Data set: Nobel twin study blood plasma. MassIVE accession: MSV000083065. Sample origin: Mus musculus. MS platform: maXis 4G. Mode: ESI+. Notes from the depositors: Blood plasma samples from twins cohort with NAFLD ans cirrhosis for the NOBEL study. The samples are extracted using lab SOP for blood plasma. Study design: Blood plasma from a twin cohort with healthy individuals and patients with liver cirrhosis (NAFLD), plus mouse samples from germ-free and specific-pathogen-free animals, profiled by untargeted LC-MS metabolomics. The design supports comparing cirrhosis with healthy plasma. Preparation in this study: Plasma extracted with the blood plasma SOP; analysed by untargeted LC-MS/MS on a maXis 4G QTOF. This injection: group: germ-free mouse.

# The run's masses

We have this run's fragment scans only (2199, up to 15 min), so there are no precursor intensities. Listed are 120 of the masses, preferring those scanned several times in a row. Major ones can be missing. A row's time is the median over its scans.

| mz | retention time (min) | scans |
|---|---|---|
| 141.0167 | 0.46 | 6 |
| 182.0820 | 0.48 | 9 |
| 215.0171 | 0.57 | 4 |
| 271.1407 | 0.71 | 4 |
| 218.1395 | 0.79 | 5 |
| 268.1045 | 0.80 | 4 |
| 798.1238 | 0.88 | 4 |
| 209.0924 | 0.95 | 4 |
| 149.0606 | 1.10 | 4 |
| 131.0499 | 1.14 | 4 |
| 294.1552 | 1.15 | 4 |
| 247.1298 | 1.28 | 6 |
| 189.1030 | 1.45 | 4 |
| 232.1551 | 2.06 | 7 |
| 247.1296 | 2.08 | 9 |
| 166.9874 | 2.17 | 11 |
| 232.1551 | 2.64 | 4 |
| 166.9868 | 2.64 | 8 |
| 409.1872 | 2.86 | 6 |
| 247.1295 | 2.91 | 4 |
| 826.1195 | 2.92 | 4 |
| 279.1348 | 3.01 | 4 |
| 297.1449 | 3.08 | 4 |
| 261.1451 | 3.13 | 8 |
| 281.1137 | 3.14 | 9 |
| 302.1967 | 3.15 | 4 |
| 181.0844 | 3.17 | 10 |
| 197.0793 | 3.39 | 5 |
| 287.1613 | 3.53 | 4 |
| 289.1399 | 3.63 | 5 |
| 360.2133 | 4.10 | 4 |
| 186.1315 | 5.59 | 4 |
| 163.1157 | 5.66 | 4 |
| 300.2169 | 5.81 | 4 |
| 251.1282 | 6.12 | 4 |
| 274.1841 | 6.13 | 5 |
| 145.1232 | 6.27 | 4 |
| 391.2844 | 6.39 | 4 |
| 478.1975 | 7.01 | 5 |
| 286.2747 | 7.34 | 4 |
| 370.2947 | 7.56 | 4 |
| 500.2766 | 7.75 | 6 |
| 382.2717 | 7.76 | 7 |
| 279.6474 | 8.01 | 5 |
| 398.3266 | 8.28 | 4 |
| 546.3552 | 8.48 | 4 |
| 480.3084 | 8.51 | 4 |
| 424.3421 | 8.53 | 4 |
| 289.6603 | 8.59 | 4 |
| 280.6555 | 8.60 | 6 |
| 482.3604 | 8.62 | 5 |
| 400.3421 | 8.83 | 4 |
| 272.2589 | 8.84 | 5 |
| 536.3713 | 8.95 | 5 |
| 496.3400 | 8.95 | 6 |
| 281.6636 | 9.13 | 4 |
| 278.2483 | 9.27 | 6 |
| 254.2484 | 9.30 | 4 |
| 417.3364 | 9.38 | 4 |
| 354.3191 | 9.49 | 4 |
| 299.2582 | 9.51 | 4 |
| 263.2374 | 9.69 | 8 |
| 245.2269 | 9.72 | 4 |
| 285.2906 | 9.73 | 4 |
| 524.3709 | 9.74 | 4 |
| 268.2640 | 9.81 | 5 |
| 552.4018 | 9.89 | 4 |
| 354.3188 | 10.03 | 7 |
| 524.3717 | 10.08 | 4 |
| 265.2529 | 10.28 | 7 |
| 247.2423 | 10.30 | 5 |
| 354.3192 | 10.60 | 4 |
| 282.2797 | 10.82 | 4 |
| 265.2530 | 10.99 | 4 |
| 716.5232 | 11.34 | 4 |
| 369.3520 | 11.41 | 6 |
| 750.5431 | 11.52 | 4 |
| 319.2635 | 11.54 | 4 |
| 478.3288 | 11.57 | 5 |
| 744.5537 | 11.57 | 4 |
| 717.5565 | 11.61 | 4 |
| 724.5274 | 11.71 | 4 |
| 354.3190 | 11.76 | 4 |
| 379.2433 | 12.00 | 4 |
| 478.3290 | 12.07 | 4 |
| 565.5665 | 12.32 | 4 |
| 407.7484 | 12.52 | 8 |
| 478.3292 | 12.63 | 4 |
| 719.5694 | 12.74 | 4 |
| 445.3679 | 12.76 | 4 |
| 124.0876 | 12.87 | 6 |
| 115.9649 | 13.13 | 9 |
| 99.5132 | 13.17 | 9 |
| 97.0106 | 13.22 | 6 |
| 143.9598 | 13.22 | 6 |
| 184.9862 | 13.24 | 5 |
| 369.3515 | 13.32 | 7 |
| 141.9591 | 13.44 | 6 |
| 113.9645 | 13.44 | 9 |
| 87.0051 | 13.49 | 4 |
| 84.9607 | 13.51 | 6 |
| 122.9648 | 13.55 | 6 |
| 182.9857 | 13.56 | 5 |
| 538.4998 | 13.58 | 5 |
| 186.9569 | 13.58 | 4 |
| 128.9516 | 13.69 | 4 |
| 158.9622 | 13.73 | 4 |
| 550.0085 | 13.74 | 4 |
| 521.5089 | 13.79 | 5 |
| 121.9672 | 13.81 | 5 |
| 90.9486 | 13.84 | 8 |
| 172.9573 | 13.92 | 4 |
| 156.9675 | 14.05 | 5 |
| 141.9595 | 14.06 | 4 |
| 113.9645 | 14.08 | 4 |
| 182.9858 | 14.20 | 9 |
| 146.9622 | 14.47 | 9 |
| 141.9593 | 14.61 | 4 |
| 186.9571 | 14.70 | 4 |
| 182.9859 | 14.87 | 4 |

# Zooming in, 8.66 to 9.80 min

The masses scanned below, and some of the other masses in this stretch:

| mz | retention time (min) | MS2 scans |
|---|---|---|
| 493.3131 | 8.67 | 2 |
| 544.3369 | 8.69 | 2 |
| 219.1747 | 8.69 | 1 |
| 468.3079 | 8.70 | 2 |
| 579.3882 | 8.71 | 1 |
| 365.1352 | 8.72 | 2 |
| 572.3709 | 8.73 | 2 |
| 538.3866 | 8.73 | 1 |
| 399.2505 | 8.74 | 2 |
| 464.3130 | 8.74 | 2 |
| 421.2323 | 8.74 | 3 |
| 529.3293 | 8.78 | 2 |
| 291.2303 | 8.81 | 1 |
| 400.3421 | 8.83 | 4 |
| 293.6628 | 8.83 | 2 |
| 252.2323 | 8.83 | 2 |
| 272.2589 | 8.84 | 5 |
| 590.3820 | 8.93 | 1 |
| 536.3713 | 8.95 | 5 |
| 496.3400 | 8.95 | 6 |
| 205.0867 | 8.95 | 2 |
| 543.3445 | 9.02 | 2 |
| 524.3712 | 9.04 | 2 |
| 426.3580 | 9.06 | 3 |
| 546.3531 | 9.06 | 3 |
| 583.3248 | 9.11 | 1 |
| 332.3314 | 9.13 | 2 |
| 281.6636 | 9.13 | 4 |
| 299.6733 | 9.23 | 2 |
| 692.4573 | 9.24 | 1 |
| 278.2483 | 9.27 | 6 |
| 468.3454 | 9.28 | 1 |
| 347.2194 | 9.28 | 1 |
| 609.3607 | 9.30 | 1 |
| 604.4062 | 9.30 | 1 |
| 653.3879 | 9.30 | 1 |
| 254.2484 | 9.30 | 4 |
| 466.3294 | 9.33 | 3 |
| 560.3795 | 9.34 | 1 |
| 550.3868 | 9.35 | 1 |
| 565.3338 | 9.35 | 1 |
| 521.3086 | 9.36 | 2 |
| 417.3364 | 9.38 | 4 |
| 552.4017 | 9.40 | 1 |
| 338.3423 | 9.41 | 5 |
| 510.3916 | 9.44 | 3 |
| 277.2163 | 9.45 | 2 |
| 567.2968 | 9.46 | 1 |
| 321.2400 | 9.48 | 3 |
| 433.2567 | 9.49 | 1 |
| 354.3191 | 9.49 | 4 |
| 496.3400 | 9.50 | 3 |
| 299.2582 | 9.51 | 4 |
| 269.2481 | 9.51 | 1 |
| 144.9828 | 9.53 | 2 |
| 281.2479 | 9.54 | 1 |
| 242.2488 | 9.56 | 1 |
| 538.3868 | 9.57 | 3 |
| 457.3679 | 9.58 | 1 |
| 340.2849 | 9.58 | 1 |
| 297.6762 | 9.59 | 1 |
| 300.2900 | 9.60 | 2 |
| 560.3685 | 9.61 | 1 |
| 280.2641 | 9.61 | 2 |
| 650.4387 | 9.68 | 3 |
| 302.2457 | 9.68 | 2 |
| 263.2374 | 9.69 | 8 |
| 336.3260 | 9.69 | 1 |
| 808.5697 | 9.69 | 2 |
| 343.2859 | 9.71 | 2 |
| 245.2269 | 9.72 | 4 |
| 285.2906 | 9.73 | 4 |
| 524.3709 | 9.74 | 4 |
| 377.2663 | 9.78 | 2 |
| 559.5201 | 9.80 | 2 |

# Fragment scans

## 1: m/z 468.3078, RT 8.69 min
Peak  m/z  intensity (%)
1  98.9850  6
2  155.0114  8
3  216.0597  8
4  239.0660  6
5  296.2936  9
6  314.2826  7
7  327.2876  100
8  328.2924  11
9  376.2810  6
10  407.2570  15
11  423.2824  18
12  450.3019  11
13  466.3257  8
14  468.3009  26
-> Ion formula C22H47NO7P+; adduct and structure open.

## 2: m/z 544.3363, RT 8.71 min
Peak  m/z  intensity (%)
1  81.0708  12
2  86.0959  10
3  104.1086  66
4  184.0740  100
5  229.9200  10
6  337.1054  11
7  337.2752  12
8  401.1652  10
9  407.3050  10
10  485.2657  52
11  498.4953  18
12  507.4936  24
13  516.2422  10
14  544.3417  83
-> Tentative composition C26H52NNaO7P+. Estimated probability 0.74. Likely class: Glycerophospholipids.
Peak formulas, by exact mass: 544.3417 C26H52NNaO7P+ (precursor); 485.2657 C23H43NaO7P+ loss of C3H9N; 337.2752 C21H37O3+; 104.1086 C5H14NO+; 81.0708 C6H9+

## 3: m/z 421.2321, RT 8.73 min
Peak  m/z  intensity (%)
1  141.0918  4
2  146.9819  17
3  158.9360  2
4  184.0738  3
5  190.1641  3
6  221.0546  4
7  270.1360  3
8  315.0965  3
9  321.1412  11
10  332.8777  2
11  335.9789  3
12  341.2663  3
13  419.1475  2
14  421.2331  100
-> [M+Na]+ of C18H39O7P; best candidate, uncertain: Tri(butoxyethyl)phosphate, CCCCOCCOP(=O)(OCCOCCCC)OCCOCCCC.

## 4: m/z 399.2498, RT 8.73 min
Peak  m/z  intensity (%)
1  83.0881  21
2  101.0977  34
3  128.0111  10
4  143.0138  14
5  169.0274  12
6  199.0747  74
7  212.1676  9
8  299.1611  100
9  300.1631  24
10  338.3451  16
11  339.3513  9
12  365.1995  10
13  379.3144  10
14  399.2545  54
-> Comes out with scan 3, and together they fit one molecule, C18H39O7P, as [M+Na]+ there and [M+H]+ here. That would make the ion C18H40O7P+.

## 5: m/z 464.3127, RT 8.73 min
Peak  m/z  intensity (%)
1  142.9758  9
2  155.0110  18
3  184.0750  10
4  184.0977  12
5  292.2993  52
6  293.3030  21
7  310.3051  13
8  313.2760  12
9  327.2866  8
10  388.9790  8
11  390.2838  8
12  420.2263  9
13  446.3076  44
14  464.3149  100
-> Tentative composition C23H47NO6P+. This scan alone may not settle the call.

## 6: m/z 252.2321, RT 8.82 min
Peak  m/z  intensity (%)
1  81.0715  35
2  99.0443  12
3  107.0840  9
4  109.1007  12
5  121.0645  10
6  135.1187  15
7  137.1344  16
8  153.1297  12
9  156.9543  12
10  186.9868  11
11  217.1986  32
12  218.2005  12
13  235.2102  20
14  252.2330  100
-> Tentative composition C16H30NO+.

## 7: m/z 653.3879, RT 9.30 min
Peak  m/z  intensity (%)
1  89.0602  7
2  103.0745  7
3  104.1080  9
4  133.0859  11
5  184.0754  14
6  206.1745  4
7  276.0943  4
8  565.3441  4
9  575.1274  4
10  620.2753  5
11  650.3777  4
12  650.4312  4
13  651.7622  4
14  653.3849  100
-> Low-mass fragments fit 104.1080 C5H14NO+, 89.0602 C4H9O2+. Possible markers: 104.1080 (choline), 89.0602 (polyethylene glycol unit). No confident formula. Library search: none.

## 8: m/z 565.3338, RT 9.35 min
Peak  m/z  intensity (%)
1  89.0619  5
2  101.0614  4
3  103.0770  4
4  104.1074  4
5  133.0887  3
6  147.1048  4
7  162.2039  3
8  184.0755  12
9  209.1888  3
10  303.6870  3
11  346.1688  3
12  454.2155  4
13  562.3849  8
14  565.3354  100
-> Low-mass fragments fit 104.1074 C5H14NO+. Possible markers: 104.1074 (choline). No confident formula. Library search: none.

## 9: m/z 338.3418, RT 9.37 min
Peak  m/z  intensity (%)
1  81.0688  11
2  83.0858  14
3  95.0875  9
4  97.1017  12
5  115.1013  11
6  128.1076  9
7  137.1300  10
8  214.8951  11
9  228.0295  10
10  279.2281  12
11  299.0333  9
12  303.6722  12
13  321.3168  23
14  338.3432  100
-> Tentative composition C22H44NO+.

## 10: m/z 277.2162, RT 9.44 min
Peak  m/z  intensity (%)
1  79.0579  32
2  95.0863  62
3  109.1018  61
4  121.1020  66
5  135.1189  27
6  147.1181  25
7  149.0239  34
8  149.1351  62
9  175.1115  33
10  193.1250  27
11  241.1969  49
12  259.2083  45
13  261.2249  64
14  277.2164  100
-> Ion formula C18H29O2+; adduct and structure open.

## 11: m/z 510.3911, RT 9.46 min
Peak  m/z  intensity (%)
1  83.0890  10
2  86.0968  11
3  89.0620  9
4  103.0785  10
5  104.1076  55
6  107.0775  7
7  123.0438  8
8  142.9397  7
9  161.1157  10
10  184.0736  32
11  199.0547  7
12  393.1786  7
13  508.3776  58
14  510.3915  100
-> Ion C26H57NO6P+, likely [M+H]+ of C26H56NO6P; structure open.

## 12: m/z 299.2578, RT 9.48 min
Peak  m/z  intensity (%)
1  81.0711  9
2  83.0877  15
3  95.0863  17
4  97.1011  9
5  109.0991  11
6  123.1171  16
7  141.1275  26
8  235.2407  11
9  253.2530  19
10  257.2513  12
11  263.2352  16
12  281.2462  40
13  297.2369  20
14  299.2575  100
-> Precursor loses CH2O2 to 253.2530. Low-mass fragments fit 123.1171 C9H15+, 97.1011 C7H13+, 95.0863 C7H11+, 81.0711 C6H9+. No confident formula. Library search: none.

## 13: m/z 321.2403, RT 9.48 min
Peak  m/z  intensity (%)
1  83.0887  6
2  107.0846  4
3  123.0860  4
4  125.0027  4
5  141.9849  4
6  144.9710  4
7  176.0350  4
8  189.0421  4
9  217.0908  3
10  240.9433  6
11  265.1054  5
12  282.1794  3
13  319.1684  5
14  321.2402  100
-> Ion formula C18H34NaO3+; adduct and structure open. Another ion of the same compound would help confirm this.

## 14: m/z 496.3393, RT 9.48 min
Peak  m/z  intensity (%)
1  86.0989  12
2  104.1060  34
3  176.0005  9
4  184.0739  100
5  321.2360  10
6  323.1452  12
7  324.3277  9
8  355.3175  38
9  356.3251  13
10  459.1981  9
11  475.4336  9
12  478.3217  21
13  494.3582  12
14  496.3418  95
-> Ion formula C24H51NO7P+; adduct and structure open.

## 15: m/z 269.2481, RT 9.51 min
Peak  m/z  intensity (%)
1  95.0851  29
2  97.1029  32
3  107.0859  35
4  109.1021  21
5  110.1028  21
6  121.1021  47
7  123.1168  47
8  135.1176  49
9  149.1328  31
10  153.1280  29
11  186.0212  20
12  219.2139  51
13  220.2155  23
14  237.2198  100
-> Ion formula C17H33O2+; adduct and structure open. Much of the strong signal is not assigned to this ion.

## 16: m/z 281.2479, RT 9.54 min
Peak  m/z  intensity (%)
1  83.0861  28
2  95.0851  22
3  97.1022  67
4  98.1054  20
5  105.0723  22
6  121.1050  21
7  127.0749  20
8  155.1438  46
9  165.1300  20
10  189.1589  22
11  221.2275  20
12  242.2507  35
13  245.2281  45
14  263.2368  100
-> Ion formula C18H33O2+; adduct and structure open.

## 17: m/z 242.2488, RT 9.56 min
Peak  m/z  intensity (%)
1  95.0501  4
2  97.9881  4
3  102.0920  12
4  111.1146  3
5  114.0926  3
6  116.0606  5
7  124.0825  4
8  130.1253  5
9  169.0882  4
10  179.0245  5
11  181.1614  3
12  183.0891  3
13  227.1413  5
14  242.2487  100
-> Low-mass fragments fit 114.0926 C6H12NO+, 102.0920 C5H12NO+. No confident formula. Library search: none.

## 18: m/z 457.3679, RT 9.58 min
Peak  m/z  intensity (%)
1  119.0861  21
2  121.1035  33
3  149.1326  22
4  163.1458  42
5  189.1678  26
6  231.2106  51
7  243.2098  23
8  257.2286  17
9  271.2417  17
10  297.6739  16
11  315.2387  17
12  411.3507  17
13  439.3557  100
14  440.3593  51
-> Low-mass fragments fit 149.1326 C11H17+, 119.0861 C9H11+. No confident formula. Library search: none.

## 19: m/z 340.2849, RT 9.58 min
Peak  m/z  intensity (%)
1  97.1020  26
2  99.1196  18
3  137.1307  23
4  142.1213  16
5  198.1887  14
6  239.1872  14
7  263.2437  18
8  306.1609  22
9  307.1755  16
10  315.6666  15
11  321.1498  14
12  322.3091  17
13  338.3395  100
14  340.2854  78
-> Tentative composition C20H38NO3+. Much of the strong signal is not assigned to this ion.

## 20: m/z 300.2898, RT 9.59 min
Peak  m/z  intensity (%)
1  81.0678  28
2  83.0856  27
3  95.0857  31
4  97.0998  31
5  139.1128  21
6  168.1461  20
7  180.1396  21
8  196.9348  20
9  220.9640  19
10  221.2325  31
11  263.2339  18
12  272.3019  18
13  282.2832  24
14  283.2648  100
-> Precursor loses NH3 to 283.2648. Low-mass fragments fit 95.0857 C7H11+, 83.0856 C6H11+. No confident formula. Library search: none.

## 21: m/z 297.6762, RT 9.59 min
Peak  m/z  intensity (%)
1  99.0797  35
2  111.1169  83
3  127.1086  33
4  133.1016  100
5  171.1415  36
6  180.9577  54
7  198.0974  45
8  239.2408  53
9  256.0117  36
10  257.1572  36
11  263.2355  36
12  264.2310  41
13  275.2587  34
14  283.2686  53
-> No confident formula. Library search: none.

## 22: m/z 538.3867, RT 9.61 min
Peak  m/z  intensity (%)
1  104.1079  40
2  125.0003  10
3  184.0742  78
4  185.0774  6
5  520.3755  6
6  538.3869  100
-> Lipid: LPC 19:0 (C27H56NO7P, [M+H]+). The spectrum gives chain length, not branching or attachment site.
Peak formulas, by exact mass: 538.3869 C27H57NO7P+ (precursor); 184.0742 C5H15NO4P+; 125.0003 C2H6O4P+; 104.1079 C5H14NO+

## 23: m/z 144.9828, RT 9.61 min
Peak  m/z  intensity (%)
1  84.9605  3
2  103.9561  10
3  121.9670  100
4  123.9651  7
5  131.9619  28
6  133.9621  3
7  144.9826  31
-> Reads as inorganic or metal-containing ion. Estimated probability 0.80.

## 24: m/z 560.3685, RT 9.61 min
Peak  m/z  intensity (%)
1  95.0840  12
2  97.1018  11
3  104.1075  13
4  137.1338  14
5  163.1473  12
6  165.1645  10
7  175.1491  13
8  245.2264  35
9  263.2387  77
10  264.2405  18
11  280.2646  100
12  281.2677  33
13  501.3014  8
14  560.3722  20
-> Comes out with scan 22, and together they fit one molecule, C27H56NO7P, as [M+H]+ there and [M+Na]+ here. A weak lead: LPC 19:0, C27H56NO7P, [M+Na]+. This scan alone may not settle the call. Estimated probability 0.68.
Peak formulas, by exact mass: 560.3722 C27H56NNaO7P+ (precursor); 280.2646 C18H34NO+; 263.2387 C18H31O+; 175.1491 C13H19+; 165.1645 C12H21+; 137.1338 C10H17+; 104.1075 C5H14NO+; 97.1018 C7H13+

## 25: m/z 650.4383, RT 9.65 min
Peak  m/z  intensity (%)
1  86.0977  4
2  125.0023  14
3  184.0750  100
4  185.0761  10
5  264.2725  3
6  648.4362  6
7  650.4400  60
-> A weak lead: PC 25:1;O, C33H64NO9P, [M+H]+. Estimated probability 0.52.
Peak formulas, by exact mass: 650.4400 C33H65NO9P+ (precursor); 184.0750 C5H15NO4P+; 86.0977 C5H12N+

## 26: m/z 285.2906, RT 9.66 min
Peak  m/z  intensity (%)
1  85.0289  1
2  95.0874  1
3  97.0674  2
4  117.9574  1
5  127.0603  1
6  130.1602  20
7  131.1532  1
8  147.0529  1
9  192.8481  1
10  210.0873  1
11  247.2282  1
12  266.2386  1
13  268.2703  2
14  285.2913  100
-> Tentative composition C17H37N2O+. Estimated probability 0.76.
Peak formulas, by exact mass: 285.2913 C17H37N2O+ (precursor); 130.1602 C8H20N+ loss of C9H17NO
Candidates for C17H36N2O [M+H]+, with the chance of each: 9-amino-N-octylnonanamide, CCCCCCCCNC(=O)CCCCCCCCN 0.06; 1,3-bis(2-ethylhexyl)urea, CCCCC(CC)CNC(=O)NCC(CC)CCCC 0.04; not listed 0.90

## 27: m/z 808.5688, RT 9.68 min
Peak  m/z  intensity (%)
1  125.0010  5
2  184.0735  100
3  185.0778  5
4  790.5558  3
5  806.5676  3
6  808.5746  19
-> Ion C42H83NO11P+, likely [M+H]+ of C42H82NO11P; structure open. This scan alone may not settle the call. Estimated probability 0.75.
Peak formulas, by exact mass: 184.0735 C5H15NO4P+; 125.0010 C2H6O4P+
Candidates, with the chance of each: CCCCCCCCCCCCCCCC(=O)OCC(COP(=O)([O-])OCC[N+](C)(C)C)OC(=O)CCCCCCCC1OOC(CCCCCCCC)O1 as [M+H]+ 0.31; CCCCCCCCCCCCCCCC(=O)OCC(COP(=O)(O)OCC[N+](C)(C)C)OC(=O)CCCCCCCC1OOOC1CCCCCCCC as [M]+ 0.05; not listed 0.64

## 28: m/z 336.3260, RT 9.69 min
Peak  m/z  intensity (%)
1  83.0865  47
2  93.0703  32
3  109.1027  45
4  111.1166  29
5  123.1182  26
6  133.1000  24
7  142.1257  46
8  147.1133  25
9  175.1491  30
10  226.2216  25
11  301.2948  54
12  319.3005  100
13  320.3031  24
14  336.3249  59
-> Precursor loses NH3 to 319.3005. Low-mass fragments fit 123.1182 C9H15+, 109.1027 C8H13+, 93.0703 C7H9+, 83.0865 C6H11+. No confident formula. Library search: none.

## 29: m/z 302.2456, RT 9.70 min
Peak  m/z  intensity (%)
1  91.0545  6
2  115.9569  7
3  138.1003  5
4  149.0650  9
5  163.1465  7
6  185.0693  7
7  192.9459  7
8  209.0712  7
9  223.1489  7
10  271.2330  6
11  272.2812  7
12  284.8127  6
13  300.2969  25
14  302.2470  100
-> Ion formula C18H33NNaO+; adduct and structure open. Another ion of the same compound would help confirm this.

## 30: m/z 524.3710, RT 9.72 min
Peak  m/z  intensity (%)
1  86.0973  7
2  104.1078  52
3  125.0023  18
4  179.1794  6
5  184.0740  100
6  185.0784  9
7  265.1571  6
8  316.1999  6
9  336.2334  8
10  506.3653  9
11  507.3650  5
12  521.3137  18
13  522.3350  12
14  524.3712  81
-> Fragments are those of a lysophosphatidylcholine. Mass fits LPC 18:0, C26H54NO7P, as [M+H]+.
Peak formulas, by exact mass: 524.3712 C26H55NO7P+ (precursor); 506.3653 C26H53NO6P+ loss of H2O; 336.2334 C16H35NO4P+ loss of C10H20O3; 265.1571 C12H26O4P+; 184.0740 C5H15NO4P+; 104.1078 C5H14NO+; 86.0973 C5H12N+

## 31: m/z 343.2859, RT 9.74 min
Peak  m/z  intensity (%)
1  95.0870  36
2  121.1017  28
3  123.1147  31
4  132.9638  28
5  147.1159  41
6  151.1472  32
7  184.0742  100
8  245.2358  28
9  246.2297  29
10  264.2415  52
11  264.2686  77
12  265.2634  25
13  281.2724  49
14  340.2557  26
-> Low-mass fragments fit 121.1017 C9H13+. No confident formula. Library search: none.

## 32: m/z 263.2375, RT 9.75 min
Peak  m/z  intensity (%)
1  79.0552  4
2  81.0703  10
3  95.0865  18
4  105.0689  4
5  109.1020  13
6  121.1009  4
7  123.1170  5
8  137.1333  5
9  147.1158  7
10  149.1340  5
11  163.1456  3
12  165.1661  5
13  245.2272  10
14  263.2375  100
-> Ion formula C18H31O+; adduct and structure open. Estimated probability 1.00. Likely class: Fatty Acyls. May be an in-source fragment.
Peak formulas, by exact mass: 263.2375 C18H31O+ (precursor); 245.2272 C18H29+ loss of H2O; 149.1340 C11H17+ loss of C7H14O; 137.1333 C10H17+ loss of C8H14O; 123.1170 C9H15+ loss of C9H16O; 121.1009 C9H13+ loss of C9H18O; 109.1020 C8H13+ loss of C10H18O; 95.0865 C7H11+ loss of C11H20O; 81.0703 C6H9+ loss of C12H22O; 79.0552 C6H7+ loss of C12H24O

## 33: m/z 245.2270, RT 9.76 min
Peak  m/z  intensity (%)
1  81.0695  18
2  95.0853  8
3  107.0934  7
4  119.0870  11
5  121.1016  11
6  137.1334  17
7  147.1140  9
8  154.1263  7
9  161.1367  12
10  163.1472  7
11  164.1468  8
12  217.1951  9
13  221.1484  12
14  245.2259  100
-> Low-mass fragments fit 137.1334 C10H17+, 121.1016 C9H13+, 119.0870 C9H11+, 95.0853 C7H11+, 81.0695 C6H9+. No confident formula. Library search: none.

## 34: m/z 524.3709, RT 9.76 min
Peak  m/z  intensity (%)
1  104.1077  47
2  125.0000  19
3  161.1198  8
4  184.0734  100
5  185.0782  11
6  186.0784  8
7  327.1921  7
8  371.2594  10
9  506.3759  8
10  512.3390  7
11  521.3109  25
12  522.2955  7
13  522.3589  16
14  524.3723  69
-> [M+H]+ of LPC 18:0, C26H54NO7P (rule-based lipid annotation).
Peak formulas, by exact mass: 524.3723 C26H55NO7P+ (precursor); 371.2594 C17H40O6P+ loss of C9H15NO; 184.0734 C5H15NO4P+; 125.0000 C2H6O4P+; 104.1077 C5H14NO+

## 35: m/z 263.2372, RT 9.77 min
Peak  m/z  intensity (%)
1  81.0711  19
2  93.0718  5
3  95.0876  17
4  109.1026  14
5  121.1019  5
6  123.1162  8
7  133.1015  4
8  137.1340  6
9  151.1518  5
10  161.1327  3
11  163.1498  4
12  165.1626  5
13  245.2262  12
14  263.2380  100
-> Ion formula C18H31O+; adduct and structure open. This scan alone may not settle the call.

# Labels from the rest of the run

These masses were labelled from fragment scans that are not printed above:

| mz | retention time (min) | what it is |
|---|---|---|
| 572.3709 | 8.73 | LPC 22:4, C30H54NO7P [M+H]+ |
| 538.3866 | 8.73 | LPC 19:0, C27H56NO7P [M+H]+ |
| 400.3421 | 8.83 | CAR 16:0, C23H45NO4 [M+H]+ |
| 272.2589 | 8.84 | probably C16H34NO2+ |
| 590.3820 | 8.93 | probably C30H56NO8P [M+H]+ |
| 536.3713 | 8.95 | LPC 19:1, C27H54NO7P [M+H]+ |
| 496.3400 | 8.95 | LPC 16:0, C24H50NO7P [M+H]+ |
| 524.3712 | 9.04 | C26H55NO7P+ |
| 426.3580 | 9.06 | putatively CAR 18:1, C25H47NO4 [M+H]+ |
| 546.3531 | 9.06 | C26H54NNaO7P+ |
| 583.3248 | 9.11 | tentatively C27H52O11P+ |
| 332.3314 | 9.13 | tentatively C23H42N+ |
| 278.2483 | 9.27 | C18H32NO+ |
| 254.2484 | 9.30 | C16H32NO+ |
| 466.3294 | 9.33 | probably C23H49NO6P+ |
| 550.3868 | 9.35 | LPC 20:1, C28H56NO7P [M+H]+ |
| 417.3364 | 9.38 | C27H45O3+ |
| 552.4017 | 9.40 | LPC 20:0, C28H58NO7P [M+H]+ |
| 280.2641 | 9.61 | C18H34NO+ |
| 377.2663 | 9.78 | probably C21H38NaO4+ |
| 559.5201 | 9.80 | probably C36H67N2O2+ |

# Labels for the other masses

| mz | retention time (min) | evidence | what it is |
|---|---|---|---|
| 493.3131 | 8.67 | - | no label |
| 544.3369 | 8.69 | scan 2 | tentatively C26H52NNaO7P+ |
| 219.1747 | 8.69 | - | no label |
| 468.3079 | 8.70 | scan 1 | probably C22H47NO7P+ |
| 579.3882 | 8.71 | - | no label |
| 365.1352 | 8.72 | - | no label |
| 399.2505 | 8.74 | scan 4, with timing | probably [M+H]+ of the molecule that gives 421.2323 (tentatively Tri(butoxyethyl)phosphate), usually a lab contaminant |
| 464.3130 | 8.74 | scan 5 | tentatively C23H47NO6P+ |
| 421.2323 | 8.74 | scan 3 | tentatively Tri(butoxyethyl)phosphate, C18H39O7P [M+Na]+, usually a lab contaminant |
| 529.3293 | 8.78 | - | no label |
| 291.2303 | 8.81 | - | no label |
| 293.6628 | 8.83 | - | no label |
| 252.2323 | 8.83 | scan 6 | tentatively C16H30NO+ |
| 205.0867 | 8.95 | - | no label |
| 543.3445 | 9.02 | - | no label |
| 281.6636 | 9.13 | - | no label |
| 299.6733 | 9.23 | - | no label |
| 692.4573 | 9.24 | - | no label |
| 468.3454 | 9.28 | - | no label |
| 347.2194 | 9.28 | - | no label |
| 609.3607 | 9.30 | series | probably an ethoxylated polymer, in a series 44.026 Da apart in neutral mass |
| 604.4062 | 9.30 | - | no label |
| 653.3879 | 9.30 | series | probably an ethoxylated polymer, in a series 44.026 Da apart in neutral mass |
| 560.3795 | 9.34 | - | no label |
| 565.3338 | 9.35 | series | probably an ethoxylated polymer, in a series 44.026 Da apart in neutral mass |
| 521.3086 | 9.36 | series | probably an ethoxylated polymer, in a series 44.026 Da apart in neutral mass |
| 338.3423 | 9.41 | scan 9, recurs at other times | tentatively C22H44NO+ (perhaps background, or a peak's tail) |
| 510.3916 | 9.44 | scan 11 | probably C26H56NO6P [M+H]+ |
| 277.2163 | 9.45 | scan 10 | probably C18H29O2+ |
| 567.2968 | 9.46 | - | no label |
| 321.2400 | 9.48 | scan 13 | probably C18H34NaO3+ |
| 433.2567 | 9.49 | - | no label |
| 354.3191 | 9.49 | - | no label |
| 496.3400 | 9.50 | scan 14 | probably C24H51NO7P+ |
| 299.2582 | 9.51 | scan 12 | no label |
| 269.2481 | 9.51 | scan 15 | probably C17H33O2+ (the spectrum may be mixed) |
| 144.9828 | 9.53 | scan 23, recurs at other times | probably an inorganic or metal-containing ion (perhaps background, or a peak's tail) |
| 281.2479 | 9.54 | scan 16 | probably C18H33O2+ |
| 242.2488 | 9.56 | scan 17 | no label |
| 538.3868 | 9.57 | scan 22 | LPC 19:0, C27H56NO7P [M+H]+ |
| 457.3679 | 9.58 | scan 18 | no label |
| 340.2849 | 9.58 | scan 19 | tentatively C20H38NO3+ (the spectrum may be mixed) |
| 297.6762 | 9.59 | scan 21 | no label |
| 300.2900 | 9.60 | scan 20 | no label |
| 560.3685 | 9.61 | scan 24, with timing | probably [M+Na]+ of the molecule that gives 538.3868 (LPC 19:0) |
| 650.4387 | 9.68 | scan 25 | tentatively PC 25:1;O, C33H64NO9P [M+H]+ |
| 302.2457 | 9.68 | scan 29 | probably C18H33NNaO+ |
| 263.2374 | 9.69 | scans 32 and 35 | C18H31O+ |
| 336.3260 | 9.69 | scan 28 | no label |
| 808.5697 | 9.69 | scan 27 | probably C42H82NO11P [M+H]+ |
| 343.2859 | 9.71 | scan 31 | no label |
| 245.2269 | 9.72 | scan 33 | no label |
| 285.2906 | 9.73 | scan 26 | tentatively C17H37N2O+ |
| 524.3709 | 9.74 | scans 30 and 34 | LPC 18:0, C26H54NO7P [M+H]+ |

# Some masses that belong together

- At 8.74 min, 2 masses probably come from one molecule, tentatively Tri(butoxyethyl)phosphate (C18H39O7P), usually a lab contaminant: 421.2323 [M+Na]+ and 399.2505 [M+H]+.
- At 9.57 min, 2 masses probably come from one molecule, LPC 19:0 (C27H56NO7P): 538.3868 [M+H]+ and 560.3685 [M+Na]+.